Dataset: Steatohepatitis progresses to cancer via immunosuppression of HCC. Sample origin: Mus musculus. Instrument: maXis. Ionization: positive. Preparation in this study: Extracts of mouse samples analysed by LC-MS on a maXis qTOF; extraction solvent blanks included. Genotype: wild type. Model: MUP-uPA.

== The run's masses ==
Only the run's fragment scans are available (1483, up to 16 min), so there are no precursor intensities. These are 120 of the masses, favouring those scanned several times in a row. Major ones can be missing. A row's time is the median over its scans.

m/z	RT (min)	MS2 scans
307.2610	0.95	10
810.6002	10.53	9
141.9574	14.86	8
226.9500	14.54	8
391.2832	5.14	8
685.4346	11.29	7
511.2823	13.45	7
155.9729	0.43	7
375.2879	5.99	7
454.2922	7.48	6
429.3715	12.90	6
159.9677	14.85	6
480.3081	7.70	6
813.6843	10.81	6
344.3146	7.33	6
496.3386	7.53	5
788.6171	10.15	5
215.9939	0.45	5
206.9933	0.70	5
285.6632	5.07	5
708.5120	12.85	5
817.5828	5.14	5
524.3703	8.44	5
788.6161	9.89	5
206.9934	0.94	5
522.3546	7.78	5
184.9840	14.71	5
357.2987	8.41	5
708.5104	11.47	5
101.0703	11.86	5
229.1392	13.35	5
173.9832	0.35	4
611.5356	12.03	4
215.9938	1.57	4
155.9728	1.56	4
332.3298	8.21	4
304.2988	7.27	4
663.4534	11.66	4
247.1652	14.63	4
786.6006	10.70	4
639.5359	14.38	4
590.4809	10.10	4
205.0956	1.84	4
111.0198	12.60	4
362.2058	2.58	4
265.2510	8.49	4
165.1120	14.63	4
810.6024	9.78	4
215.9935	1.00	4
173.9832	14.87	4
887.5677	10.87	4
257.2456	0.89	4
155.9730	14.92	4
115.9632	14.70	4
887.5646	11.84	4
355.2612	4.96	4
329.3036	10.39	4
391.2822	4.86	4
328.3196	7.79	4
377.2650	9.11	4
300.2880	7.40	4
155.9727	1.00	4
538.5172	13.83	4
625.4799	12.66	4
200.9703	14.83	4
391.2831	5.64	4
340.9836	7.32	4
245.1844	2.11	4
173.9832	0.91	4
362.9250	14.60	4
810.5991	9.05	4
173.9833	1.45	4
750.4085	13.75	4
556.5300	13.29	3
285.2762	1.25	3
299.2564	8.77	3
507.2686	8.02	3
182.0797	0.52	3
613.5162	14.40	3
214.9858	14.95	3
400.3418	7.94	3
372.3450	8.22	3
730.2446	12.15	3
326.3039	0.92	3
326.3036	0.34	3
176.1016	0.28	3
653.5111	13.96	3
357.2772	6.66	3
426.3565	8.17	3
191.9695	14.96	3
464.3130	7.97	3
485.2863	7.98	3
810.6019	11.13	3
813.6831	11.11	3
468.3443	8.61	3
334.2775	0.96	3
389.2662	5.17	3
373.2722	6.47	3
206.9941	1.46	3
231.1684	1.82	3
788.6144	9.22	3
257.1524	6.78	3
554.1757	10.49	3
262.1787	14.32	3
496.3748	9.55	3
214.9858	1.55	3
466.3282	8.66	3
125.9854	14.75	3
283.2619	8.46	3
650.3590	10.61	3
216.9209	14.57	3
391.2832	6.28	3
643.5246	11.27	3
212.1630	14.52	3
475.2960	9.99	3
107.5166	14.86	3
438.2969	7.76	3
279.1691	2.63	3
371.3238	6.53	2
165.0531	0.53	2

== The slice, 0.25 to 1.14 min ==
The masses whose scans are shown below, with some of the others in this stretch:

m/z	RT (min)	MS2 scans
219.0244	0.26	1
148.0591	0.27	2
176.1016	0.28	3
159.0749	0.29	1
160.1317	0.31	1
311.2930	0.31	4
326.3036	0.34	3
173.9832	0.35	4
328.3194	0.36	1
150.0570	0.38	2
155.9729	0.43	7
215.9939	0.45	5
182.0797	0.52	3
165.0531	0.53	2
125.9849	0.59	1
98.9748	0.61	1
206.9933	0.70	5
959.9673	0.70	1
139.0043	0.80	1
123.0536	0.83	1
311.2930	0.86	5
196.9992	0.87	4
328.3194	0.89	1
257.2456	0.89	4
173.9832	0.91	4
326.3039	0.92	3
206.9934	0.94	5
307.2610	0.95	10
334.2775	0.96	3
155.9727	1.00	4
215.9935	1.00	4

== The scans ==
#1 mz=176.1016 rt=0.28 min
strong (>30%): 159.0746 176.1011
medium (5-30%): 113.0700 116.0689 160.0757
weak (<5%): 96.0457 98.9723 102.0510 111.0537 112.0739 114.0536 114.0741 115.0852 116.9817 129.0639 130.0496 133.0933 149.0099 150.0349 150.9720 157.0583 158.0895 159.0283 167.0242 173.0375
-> [M+H]+ of Citrulline (C6H13N3O3); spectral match. NC(=O)NCCCC(N)C(=O)O. Compound class: Organic acids and derivatives / Carboxylic acids and derivatives.
Annotated peaks: 176.1011: C6H14N3O3+ precursor; 159.0746: C6H11N2O3+ loss of NH3; 116.0689: C5H10NO2+ (*CCCC(N)C(=O)O); 115.0852: C5H11N2O+ loss of CH3NO2; 114.0536: C5H8NO2+ loss of CH6N2O; 113.0700: C5H9N2O+ loss of CH5NO2

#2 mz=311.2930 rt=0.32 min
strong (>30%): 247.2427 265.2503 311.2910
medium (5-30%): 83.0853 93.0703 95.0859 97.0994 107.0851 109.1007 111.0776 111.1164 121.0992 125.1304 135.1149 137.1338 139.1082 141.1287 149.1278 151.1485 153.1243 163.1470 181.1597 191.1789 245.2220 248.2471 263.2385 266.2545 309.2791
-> C20H39O2+; most likely C20H38O2 as [M+H]+. No structure assigned. Class: Fatty Acyls.
Annotated peaks: 311.2910: C20H39O2+ precursor; 265.2503: C18H33O+ loss of C2H6O; 263.2385: C18H31O+; 247.2427: C18H31+; 181.1597: C12H21O+; 163.1470: C12H19+; 151.1485: C11H19+; 141.1287: C9H17O+; 137.1338: C10H17+; 111.1164: C8H15+; 109.1007: C8H13+; 107.0851: C8H11+; 97.0994: C7H13+; 95.0859: C7H11+; 93.0703: C7H9+; 83.0853: C6H11+

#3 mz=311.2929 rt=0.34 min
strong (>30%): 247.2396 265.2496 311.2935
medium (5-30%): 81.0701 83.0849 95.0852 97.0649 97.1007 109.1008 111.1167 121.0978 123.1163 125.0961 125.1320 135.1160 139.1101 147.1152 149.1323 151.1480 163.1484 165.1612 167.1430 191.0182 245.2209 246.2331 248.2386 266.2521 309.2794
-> C20H38O2, [M+H]+: FA 18:1 ethyl ester or an isomer (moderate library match). Belongs to fatty acid ester.
Annotated peaks: 311.2935: C20H39O2+ precursor; 265.2496: C18H33O+ loss of C2H6O; 247.2396: C18H31+; 167.1430: C11H19O+; 163.1484: C12H19+; 151.1480: C11H19+; 149.1323: C11H17+; 139.1101: C9H15O+; 135.1160: C10H15+; 125.1320: C9H17+; 125.0961: C8H13O+; 123.1163: C9H15+; 111.1167: C8H15+; 109.1008: C8H13+; 97.1007: C7H13+; 97.0649: C6H9O+; 95.0852: C7H11+; 83.0849: C6H11+; 81.0701: C6H9+

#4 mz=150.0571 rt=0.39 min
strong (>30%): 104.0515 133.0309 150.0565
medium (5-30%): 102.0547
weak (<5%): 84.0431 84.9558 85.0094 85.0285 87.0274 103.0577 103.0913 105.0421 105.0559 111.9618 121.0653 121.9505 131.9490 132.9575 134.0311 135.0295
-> Best structure, with high confidence: Methionine, CSCCC(N)C(=O)O (C5H11NO2S, [M+H]+). Class: Carboxylic acids and derivatives.
Annotated peaks: 150.0565: C5H12NO2S+ precursor; 133.0309: C5H9O2S+ loss of NH3; 104.0515: C4H10NS+ loss of CH2O2; 102.0547: C4H8NO2+ loss of CH4S; 87.0274: C4H7S+ loss of CH5NO2
Possible structures for C5H11NO2S [M+H]+ (probability): 0.91 Methionine, CSCCC(N)C(=O)O; 0.09 something else

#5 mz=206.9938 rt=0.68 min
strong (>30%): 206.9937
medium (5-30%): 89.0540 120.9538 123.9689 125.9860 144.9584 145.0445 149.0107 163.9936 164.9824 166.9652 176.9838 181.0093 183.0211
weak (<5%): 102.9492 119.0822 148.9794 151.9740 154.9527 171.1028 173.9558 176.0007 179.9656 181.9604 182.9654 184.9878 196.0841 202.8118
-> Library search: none. Formula: undetermined. Neutral losses: CH2O to 176.9838, C2H2O to 164.9824.

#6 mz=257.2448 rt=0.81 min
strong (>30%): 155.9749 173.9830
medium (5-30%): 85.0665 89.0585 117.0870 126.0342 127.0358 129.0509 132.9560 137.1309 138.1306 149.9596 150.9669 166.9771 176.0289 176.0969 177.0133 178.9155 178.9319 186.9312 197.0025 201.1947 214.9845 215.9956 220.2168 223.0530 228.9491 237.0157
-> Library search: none. Formula: undetermined. Small ions: 89.0585 C4H9O2+.

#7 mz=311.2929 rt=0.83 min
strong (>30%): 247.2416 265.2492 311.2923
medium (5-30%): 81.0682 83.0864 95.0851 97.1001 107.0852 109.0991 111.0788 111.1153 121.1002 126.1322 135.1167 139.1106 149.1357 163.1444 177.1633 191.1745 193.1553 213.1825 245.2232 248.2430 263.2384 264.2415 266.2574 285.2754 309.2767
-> The ion is C20H39O2+. Class: Fatty Acyls.
Annotated peaks: 311.2923: C20H39O2+ precursor; 263.2384: C18H31O+; 247.2416: C18H31+; 213.1825: C13H25O2+ loss of C7H14; 139.1106: C9H15O+; 135.1167: C10H15+; 121.1002: C9H13+; 111.1153: C8H15+; 111.0788: C7H11O+; 107.0852: C8H11+; 97.1001: C7H13+; 95.0851: C7H11+; 83.0864: C6H11+; 81.0682: C6H9+

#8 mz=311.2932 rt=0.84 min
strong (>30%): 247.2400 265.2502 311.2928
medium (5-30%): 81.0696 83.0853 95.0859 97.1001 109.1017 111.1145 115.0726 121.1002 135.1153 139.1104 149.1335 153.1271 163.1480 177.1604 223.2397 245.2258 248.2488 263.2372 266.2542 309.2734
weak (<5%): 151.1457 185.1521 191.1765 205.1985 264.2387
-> The ion is C20H39O2+. Class: Fatty Acyls.
Annotated peaks: 311.2928: C20H39O2+ precursor; 265.2502: C18H33O+ loss of C2H6O; 263.2372: C18H31O+; 247.2400: C18H31+; 245.2258: C18H29+; 223.2397: C16H31+ loss of C4H8O2; 185.1521: C11H21O2+; 163.1480: C12H19+; 153.1271: C10H17O+; 149.1335: C11H17+; 139.1104: C9H15O+; 135.1153: C10H15+; 121.1002: C9H13+; 109.1017: C8H13+; 97.1001: C7H13+; 95.0859: C7H11+; 83.0853: C6H11+; 81.0696: C6H9+

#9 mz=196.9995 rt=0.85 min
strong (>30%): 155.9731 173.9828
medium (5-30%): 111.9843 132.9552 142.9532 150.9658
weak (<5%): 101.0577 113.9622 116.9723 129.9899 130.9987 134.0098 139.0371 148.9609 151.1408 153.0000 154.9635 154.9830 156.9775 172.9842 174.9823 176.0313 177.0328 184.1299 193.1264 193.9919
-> Reads as inorganic or metal-containing ion.

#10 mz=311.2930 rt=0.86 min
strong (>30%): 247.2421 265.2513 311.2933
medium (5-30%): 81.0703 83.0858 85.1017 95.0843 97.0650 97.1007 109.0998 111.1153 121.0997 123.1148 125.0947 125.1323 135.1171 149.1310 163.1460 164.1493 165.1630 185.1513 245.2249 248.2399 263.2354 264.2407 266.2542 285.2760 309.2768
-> [M+H]+ of C20H38O2. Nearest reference: FA 18:1 ethyl ester; the fit is partial. Belongs to fatty acid ester.
Annotated peaks: 311.2933: C20H39O2+ precursor; 265.2513: C18H33O+ loss of C2H6O; 247.2421: C18H31+; 165.1630: C12H21+; 149.1310: C11H17+; 135.1171: C10H15+; 125.1323: C9H17+; 125.0947: C8H13O+; 121.0997: C9H13+; 111.1153: C8H15+; 109.0998: C8H13+; 97.1007: C7H13+; 97.0650: C6H9O+; 95.0843: C7H11+; 85.1017: C6H13+; 83.0858: C6H11+; 81.0703: C6H9+

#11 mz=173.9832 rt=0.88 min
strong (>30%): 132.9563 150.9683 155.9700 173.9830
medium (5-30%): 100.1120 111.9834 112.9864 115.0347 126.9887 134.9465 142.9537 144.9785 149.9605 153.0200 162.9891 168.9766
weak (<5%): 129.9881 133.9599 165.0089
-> Reads as inorganic or metal-containing ion.

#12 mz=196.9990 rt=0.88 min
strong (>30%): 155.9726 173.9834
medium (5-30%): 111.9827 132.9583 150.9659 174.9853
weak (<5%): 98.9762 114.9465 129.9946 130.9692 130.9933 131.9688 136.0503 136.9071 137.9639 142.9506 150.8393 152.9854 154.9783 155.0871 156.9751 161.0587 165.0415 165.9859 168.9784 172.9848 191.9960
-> Reads as inorganic or metal-containing ion.

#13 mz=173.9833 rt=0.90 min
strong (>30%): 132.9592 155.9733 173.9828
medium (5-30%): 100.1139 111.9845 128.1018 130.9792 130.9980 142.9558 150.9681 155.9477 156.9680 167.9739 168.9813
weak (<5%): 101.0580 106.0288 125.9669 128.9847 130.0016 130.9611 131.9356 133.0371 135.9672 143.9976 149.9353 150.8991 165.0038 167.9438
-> Reads as inorganic or metal-containing ion.

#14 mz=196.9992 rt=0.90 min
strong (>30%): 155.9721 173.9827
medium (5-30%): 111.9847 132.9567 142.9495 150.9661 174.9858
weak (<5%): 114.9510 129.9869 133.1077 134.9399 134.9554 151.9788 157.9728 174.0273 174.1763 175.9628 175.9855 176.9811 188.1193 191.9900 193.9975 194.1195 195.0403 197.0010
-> Reads as inorganic or metal-containing ion.

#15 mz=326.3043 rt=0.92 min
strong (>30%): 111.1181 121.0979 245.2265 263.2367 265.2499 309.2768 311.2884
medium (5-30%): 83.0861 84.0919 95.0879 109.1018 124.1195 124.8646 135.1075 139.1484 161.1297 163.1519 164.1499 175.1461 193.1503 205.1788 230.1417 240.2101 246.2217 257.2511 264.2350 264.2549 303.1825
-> Ion formula probably C20H40NO2+.
Annotated peaks: 309.2768: C20H37O2+ loss of NH3; 265.2499: C18H33O+ loss of C2H7NO; 263.2367: C18H31O+; 246.2217: C17H28N+; 245.2265: C18H29+; 175.1461: C13H19+; 139.1484: C10H19+; 111.1181: C8H15+; 109.1018: C8H13+; 83.0861: C6H11+

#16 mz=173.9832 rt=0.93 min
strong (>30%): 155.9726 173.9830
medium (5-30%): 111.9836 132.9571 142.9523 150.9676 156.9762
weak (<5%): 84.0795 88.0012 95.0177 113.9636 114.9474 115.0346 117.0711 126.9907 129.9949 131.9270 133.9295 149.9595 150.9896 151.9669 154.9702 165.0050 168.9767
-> Reads as inorganic or metal-containing ion.

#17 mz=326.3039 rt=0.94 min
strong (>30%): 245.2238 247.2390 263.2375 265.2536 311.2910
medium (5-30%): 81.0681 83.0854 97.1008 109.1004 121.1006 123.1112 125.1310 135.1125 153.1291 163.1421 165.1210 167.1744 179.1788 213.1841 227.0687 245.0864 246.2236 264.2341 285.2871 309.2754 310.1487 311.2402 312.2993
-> Ion formula probably C20H40NO2+.
Annotated peaks: 309.2754: C20H37O2+ loss of NH3; 265.2536: C18H33O+ loss of C2H7NO; 264.2341: C17H30NO+; 263.2375: C18H31O+; 246.2236: C17H28N+; 245.2238: C18H29+; 213.1841: C13H25O2+; 179.1788: C13H23+; 125.1310: C9H17+; 121.1006: C9H13+; 109.1004: C8H13+; 97.1008: C7H13+; 83.0854: C6H11+; 81.0681: C6H9+

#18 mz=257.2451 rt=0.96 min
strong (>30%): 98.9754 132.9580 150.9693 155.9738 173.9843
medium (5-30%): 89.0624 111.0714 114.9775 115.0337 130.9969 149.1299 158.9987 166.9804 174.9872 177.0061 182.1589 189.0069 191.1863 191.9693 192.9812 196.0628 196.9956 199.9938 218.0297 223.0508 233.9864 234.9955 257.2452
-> Ion formula probably C16H33O2+. Possibly formed in the source. Some main peaks are unassigned, so the spectrum may be mixed.

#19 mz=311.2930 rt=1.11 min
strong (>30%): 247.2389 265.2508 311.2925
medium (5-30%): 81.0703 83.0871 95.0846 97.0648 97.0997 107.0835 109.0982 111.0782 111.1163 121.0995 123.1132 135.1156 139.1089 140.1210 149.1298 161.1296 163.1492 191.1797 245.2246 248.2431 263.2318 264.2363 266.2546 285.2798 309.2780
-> Lipid FA 18:1 ethyl ester (C20H38O2, [M+H]+); chains and positions are not fixed.
Annotated peaks: 311.2925: C20H39O2+ precursor; 285.2798: C18H37O2+ loss of C2H2; 265.2508: C18H33O+ loss of C2H6O; 245.2246: C18H29+; 163.1492: C12H19+; 135.1156: C10H15+; 121.0995: C9H13+; 111.1163: C8H15+; 97.0997: C7H13+; 97.0648: C6H9O+; 95.0846: C7H11+; 83.0871: C6H11+; 81.0703: C6H9+

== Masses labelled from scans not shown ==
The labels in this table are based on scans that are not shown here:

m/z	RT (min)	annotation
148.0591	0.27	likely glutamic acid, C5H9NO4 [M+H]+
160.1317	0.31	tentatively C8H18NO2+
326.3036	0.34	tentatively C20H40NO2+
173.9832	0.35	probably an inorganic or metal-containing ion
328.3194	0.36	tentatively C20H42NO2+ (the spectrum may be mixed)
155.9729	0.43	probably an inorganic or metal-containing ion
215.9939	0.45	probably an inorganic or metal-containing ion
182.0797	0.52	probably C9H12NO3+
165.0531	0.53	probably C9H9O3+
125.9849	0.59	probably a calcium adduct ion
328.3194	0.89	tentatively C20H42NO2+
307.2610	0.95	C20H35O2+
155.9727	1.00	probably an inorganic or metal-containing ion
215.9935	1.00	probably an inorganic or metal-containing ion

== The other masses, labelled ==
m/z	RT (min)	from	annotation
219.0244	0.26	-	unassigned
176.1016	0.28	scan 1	putatively Citrulline, C6H13N3O3 [M+H]+
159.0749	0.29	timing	probably [M+H-NH3]+ of the molecule that gives 176.1016 (putatively Citrulline)
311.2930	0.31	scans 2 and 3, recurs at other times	tentatively FA 18:1 ethyl ester or an isomer, C20H38O2 [M+H]+ (perhaps background, or a peak's tail)
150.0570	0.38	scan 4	Methionine, C5H11NO2S [M+H]+
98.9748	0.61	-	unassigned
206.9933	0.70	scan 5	unassigned
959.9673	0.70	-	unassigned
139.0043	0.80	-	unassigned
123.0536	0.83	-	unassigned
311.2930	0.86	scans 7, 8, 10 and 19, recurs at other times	FA 18:1 ethyl ester, C20H38O2 [M+H]+ (perhaps background, or a peak's tail)
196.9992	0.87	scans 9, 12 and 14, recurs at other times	probably an inorganic or metal-containing ion (perhaps background, or a peak's tail)
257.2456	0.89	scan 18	tentatively C16H33O2+ (the spectrum may be mixed)
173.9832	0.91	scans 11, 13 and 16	probably an inorganic or metal-containing ion
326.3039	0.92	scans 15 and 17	tentatively C20H40NO2+
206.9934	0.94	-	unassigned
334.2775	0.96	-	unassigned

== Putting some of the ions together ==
- At 0.28 min, 2 masses probably come from one molecule, putatively Citrulline (C6H13N3O3): 176.1016 [M+H]+ and 159.0749 [M+H-NH3]+.